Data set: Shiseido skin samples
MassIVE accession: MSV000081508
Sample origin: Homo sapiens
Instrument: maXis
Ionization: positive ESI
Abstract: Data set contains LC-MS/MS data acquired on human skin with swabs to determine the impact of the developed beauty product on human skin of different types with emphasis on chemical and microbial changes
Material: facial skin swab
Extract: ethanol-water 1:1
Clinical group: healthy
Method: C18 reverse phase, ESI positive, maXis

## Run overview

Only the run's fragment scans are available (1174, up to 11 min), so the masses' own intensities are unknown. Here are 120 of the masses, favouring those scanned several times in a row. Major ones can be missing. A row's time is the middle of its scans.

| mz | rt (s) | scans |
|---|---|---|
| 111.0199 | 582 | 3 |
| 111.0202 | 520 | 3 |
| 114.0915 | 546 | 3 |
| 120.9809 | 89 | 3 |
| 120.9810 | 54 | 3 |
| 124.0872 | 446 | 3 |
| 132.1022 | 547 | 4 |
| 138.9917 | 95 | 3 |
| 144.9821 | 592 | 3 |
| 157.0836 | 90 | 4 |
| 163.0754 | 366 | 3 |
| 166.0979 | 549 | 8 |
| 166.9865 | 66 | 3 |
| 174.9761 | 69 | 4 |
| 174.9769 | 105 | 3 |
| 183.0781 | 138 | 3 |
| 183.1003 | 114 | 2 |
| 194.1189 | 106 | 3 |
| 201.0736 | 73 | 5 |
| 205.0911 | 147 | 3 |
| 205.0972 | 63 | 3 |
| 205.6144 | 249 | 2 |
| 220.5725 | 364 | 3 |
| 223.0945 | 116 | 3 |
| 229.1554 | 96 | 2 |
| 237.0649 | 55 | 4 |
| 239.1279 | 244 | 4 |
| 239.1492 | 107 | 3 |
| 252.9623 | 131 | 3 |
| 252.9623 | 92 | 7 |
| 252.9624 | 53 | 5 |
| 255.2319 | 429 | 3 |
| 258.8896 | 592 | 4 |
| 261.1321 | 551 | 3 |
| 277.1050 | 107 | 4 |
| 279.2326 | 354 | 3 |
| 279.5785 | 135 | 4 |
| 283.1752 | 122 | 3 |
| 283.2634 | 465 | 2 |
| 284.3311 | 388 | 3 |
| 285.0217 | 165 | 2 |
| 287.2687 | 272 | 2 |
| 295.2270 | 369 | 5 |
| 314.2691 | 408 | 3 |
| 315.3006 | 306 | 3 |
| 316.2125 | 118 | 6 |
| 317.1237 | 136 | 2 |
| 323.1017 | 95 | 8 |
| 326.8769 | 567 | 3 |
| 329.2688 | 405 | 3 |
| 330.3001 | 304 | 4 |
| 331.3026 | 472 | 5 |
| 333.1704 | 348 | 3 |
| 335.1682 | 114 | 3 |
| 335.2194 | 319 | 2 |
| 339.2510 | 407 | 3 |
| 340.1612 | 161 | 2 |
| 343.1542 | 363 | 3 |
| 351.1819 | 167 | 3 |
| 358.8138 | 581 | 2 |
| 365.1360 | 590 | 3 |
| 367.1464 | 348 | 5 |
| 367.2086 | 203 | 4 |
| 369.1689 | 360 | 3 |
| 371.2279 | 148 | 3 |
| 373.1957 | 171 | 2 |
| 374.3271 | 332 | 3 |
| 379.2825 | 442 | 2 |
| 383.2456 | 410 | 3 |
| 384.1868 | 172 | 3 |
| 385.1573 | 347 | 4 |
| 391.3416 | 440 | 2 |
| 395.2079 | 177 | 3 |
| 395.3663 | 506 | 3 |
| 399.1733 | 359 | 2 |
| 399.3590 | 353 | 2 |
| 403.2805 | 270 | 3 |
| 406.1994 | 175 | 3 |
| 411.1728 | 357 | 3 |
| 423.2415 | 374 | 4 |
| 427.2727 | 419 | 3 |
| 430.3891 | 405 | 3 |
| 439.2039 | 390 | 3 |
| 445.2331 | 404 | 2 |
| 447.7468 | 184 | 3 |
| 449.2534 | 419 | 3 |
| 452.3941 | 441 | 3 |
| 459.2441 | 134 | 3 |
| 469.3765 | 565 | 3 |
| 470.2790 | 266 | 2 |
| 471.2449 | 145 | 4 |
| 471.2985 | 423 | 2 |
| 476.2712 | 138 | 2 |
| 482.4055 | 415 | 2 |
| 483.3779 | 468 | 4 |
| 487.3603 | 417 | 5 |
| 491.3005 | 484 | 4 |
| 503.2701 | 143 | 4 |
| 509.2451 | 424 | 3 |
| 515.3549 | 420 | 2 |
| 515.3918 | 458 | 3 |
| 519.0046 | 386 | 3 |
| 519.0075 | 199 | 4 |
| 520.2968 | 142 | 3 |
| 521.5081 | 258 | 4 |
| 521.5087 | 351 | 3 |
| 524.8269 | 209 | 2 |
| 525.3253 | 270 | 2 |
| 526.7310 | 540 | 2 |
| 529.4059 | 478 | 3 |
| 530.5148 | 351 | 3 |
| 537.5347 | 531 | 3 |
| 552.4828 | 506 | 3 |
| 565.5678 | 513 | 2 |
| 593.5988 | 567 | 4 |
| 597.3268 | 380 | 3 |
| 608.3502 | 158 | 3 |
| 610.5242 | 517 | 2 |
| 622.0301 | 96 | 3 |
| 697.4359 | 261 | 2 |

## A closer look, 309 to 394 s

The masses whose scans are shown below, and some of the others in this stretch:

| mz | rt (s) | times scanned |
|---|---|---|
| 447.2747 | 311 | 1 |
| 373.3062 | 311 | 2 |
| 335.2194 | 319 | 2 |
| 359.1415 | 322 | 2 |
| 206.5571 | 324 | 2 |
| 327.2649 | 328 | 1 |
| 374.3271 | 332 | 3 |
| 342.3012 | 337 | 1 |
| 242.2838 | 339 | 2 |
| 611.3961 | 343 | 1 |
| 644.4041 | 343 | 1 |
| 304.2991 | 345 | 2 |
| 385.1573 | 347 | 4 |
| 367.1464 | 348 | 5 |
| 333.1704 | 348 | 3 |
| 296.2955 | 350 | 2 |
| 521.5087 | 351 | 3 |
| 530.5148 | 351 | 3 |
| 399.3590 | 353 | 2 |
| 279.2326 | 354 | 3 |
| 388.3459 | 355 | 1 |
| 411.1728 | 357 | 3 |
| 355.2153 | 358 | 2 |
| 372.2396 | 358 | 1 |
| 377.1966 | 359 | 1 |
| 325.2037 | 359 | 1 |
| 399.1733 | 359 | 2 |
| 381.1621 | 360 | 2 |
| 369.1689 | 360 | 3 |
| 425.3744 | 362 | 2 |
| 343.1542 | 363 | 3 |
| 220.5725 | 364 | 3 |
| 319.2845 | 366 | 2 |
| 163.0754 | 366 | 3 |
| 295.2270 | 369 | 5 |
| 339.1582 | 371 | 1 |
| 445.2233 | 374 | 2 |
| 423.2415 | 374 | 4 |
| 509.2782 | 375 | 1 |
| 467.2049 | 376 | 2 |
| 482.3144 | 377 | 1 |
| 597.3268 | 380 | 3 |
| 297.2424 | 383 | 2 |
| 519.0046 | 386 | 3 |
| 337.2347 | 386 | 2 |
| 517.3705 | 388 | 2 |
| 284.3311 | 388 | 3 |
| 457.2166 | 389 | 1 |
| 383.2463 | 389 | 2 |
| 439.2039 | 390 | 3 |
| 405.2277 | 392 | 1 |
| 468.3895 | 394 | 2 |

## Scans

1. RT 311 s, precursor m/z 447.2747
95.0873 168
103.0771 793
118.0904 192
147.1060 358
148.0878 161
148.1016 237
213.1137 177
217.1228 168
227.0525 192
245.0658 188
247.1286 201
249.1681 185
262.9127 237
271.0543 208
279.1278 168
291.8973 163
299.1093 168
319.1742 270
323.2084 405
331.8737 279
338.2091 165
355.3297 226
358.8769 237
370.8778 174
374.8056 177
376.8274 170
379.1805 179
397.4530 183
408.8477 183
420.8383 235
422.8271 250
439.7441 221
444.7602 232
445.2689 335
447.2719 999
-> Small ions: 103.0771 C5H11O2+, 95.0873 C7H11+.

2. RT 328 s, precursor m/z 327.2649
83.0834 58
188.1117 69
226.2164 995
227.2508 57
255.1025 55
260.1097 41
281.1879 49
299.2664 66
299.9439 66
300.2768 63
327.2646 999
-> Ion formula probably C18H35N2O3+.
Peak assignments:
  226.2164 = C14H28NO+ (C4H7NO2 lost)
  227.2508 = C14H31N2+ (C4H4O3 lost)
  299.2664 = C17H35N2O2+ (CO lost)
  327.2646 = C18H35N2O3+ precursor

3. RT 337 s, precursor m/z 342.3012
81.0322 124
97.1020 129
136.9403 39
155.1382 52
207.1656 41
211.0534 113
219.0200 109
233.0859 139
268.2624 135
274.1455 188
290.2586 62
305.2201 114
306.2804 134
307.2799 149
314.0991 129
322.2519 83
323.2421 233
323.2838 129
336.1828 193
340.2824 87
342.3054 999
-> Mass differences fit 2 H2O to 306.2804. Small ions: 97.1020 C7H13+.

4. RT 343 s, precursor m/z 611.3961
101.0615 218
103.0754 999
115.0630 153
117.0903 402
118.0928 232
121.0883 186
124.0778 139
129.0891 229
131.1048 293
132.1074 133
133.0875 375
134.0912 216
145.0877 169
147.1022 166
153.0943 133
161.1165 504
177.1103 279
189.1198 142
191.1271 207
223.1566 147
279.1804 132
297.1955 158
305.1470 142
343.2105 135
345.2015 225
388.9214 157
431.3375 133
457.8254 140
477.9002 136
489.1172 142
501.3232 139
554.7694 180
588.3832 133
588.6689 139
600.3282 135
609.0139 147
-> Mass differences fit C6H12O6 to 431.3375. Small ions: 101.0615 C5H9O2+.

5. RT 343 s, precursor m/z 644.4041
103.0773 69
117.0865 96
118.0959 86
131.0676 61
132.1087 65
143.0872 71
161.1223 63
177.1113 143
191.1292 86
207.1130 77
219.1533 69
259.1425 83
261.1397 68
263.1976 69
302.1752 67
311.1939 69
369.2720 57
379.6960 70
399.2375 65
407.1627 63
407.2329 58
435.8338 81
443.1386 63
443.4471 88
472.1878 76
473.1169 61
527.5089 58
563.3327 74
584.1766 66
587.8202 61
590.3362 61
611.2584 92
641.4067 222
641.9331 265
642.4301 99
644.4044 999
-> Small ions: 118.0959 C4H12N3O+, 103.0773 C5H11O2+.

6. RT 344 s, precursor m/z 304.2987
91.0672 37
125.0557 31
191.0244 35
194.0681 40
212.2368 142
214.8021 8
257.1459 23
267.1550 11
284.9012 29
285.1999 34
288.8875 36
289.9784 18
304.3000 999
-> [M]+ of C21H38N; a weak lead is Benzododecinium, CCCCCCCCCCCC[N+](C)(C)Cc1ccccc1 or something close to it.

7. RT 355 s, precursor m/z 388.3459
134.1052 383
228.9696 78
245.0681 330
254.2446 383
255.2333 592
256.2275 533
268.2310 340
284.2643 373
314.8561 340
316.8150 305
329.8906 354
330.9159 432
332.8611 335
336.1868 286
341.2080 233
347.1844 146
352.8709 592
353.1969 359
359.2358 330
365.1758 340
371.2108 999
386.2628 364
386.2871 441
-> Ion formula probably C22H46NO4+. This scan alone may not settle the call. Much of the strong signal is not assigned to this ion.

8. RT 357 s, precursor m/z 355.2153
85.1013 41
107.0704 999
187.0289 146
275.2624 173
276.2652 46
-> [M+H]+ of C16H34O6S; probably 2-(2-dodecoxyethoxy)ethyl hydrogen sulfate, CCCCCCCCCCCCOCCOCCOS(=O)(=O)O or a near isomer. Likely class: Organic sulfuric acids and derivatives.
Peak assignments:
  85.1013 = C6H13+
  107.0704 = C4H11O3+
  187.0289 = C4H11O6S+ (C12H24 lost)

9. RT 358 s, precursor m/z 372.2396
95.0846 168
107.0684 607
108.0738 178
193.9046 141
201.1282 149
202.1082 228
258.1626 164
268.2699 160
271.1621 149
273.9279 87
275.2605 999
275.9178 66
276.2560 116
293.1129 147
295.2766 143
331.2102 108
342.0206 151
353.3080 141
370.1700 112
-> Appears at about the same time as scan 8, and together they fit one molecule, C16H34O6S, as [M+H]+ there and [M+NH4]+ here. So this ion is probably C16H38NO6S+.
Peak assignments:
  95.0846 = C7H11+
  201.1282 = C14H17O+
  202.1082 = C9H16NO4+
  275.2605 = C16H35O3+ (H3NO3S lost)
  276.2560 = C15H34NO3+ (CH4O3S lost)

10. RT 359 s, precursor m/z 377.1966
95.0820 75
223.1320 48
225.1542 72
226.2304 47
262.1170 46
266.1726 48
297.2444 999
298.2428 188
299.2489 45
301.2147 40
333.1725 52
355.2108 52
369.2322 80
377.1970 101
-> Appears at about the same time as scan 8, and the two masses fit one molecule, C16H34O6S, as [M+H]+ there and [M+Na]+ here. So this ion is probably C16H34NaO6S+.

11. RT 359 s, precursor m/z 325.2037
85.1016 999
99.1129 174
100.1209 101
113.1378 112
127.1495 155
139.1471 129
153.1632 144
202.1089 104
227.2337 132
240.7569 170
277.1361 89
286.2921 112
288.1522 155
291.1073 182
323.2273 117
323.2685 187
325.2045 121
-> Small ions: 153.1632 C11H21+, 139.1471 C10H19+, 127.1495 C9H19+, 85.1016 C6H13+. Ranked ion formulas (unconfirmed): C19H25N4O+, score 0.08.

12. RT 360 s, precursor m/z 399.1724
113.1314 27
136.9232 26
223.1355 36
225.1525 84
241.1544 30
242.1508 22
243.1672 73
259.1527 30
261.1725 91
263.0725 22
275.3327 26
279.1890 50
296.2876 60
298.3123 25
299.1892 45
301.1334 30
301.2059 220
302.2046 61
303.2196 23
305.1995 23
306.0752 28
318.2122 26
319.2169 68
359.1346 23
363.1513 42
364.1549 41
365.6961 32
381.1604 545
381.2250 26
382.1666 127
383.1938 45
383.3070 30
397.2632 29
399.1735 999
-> Mass differences fit H2O to 381.1604, SO3 to 319.2169.

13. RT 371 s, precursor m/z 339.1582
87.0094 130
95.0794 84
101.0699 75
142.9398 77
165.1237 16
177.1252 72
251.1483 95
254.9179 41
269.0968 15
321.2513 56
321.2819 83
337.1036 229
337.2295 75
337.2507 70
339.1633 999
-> Small ions: 101.0699 C4H9N2O+, 87.0094 C3H3O3+.

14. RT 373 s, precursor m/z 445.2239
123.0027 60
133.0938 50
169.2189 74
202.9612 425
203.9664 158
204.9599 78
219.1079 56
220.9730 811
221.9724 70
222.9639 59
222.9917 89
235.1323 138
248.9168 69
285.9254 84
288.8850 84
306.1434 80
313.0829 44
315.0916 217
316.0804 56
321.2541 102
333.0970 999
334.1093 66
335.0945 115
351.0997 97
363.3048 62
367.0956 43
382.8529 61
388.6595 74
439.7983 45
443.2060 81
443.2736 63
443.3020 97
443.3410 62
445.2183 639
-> Tentatively Docusate, CCCCC(CC)COC(=O)CC(C(=O)OCC(CC)CCCC)S(=O)(=O)O (C20H38O7S, [M+Na]+). This scan alone may not settle the call.
Peak assignments:
  202.9612 = C4H4NaO6S+
  333.0970 = C12H22NaO7S+ (C8H16 lost)
  445.2183 = C20H38NaO7S+ precursor
Chance of each structure for C20H38O7S [M+Na]+:
  Docusate, CCCCC(CC)COC(=O)CC(C(=O)OCC(CC)CCCC)S(=O)(=O)O (0.56)
  not listed (0.44)

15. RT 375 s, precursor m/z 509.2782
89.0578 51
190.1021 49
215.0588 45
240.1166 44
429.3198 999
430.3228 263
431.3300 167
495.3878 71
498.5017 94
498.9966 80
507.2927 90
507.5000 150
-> [M+Na]+ of C22H46O9S; a weak lead is C12-alkyl-5-ethoxy-sulfate, CCCCCCCCCCCCOCCOCCOCCOCCOCCOS(=O)(=O)O or something close to it. This scan alone may not settle the call.
Peak assignments:
  215.0588 = C6H15O6S+
  429.3198 = C22H46NaO6+ (SO3 lost)

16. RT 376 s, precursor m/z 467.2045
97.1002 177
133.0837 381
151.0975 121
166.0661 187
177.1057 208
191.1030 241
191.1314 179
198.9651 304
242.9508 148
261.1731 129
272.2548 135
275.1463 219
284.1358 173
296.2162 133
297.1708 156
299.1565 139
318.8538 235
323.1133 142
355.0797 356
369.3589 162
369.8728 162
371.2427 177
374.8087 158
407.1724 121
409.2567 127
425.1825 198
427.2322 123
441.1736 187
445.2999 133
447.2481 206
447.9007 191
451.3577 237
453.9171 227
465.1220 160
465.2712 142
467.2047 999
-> Appears at about the same time as scan 14, and together they fit one molecule, C20H38O7S, as [M+Na]+ there and [M+2Na-H]+ here. Without that clue: Ranked ion formulas (unconfirmed): C23H32KN4O4+, score 0.60. The first would be C23H32N4O4 as [M+K]+. Assuming C23H32KN4O4+: assigned ions: 427.2322 C23H31N4O4+, 425.1825 C22H30KN2O4+, 407.1724 C22H28KN2O3+, 371.2427 C21H31N4O2+, 355.0797 C15H16KN4O4+, 299.1565 C21H19N2+, 284.1358 C11H23KN3O3+, 191.1030 C7H15N2O4+, 177.1057 C10H18K+, 166.0661 C12H8N+, 97.1002 C7H13+.

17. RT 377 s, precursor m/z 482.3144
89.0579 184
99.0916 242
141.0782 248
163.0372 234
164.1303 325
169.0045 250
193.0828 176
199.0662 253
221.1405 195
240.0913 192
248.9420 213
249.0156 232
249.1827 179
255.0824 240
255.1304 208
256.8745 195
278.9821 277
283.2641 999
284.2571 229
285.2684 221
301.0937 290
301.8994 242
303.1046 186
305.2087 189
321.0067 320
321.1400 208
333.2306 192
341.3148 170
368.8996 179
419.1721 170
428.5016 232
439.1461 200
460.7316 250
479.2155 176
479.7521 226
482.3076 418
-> Small ions: 99.0916 C5H11N2+, 89.0579 C4H9O2+. Often a marker: 89.0579 (polyethylene glycol unit); isomers are possible.

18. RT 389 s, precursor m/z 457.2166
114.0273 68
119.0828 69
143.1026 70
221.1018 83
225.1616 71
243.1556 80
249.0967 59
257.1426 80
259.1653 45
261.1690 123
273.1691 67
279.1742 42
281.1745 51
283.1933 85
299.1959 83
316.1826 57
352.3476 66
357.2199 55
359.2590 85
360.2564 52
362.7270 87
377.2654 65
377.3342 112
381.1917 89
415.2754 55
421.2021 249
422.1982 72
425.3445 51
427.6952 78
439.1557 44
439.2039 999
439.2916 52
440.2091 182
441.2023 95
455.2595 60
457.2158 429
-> Mass differences fit H2O to 439.2039.

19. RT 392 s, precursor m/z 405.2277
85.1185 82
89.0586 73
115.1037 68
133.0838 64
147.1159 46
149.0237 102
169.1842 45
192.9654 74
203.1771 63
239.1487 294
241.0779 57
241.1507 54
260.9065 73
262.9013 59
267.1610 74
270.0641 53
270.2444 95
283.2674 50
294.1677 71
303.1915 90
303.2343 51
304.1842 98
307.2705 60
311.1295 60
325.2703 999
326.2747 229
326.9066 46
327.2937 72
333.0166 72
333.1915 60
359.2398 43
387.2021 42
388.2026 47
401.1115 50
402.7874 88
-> Mass differences fit SO3 to 325.2703. Small ions: 89.0586 C4H9O2+.

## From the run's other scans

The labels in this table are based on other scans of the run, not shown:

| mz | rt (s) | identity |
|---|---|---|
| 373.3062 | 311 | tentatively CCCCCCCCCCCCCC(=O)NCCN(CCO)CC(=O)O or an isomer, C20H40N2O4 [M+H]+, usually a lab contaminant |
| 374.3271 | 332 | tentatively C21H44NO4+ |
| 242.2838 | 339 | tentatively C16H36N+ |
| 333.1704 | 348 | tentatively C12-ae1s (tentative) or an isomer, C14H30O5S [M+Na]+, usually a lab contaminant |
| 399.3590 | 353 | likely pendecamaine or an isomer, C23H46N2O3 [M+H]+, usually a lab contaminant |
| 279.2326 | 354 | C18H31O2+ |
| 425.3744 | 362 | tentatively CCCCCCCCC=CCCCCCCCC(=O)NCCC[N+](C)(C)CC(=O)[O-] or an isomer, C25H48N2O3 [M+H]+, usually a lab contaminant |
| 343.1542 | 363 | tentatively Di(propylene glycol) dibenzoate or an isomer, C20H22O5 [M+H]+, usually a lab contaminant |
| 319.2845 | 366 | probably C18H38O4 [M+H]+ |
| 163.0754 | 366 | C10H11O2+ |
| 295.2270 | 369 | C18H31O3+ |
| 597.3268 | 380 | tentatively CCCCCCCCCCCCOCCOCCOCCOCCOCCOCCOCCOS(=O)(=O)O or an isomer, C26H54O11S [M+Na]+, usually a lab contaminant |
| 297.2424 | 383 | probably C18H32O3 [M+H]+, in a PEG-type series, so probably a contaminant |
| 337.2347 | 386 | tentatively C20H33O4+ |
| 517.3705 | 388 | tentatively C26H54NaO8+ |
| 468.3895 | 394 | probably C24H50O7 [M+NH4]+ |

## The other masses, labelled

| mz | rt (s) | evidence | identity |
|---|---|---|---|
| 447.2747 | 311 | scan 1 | unassigned |
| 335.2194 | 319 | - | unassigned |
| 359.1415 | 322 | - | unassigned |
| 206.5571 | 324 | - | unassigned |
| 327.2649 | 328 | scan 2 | tentatively C18H35N2O3+ |
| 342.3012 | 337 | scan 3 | unassigned |
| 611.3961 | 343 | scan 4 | unassigned |
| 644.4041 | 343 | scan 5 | unassigned |
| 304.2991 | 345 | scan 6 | tentatively Benzododecinium or an isomer, C21H38N [M]+, usually a lab contaminant |
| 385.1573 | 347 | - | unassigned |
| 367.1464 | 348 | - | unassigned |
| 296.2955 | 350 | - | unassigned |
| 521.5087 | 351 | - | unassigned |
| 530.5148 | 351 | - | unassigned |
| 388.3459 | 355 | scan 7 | tentatively C22H46NO4+ (the spectrum may be mixed) |
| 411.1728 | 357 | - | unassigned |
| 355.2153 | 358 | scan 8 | likely 2-(2-dodecoxyethoxy)ethyl hydrogen sulfate or an isomer, C16H34O6S [M+H]+, usually a lab contaminant |
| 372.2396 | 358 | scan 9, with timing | probably [M+NH4]+ of the molecule that gives 355.2153 (likely 2-(2-dodecoxyethoxy)ethyl hydrogen sulfate or an isomer), usually a lab contaminant |
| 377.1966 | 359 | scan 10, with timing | probably [M+Na]+ of the molecule that gives 355.2153 (likely 2-(2-dodecoxyethoxy)ethyl hydrogen sulfate or an isomer), usually a lab contaminant |
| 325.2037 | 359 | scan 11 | unassigned |
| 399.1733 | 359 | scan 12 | unassigned |
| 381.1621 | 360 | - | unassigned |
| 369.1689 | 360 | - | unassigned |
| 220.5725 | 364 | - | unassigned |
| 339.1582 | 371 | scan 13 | unassigned |
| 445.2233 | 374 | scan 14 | tentatively Docusate, C20H38O7S [M+Na]+, usually a lab contaminant |
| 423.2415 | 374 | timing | probably [M+H]+ of the molecule that gives 445.2233 (tentatively Docusate), usually a lab contaminant |
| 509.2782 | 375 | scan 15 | tentatively C12-alkyl-5-ethoxy-sulfate or an isomer, C22H46O9S [M+Na]+, usually a lab contaminant |
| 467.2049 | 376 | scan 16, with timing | probably [M+2Na-H]+ of the molecule that gives 445.2233 (tentatively Docusate), usually a lab contaminant |
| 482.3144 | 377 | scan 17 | unassigned |
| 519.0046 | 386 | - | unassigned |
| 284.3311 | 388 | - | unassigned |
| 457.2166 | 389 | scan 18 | unassigned |
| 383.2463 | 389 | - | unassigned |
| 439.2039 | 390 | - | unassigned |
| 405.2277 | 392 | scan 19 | unassigned |

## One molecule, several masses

- At 358 s, 3 masses probably come from one molecule, likely 2-(2-dodecoxyethoxy)ethyl hydrogen sulfate or an isomer (C16H34O6S), usually a lab contaminant: 355.2153 [M+H]+, 377.1966 [M+Na]+ and 372.2396 [M+NH4]+.
- At 374 s, 3 masses probably come from one molecule, tentatively Docusate (C20H38O7S), usually a lab contaminant: 445.2233 [M+Na]+, 423.2415 [M+H]+ and 467.2049 [M+2Na-H]+.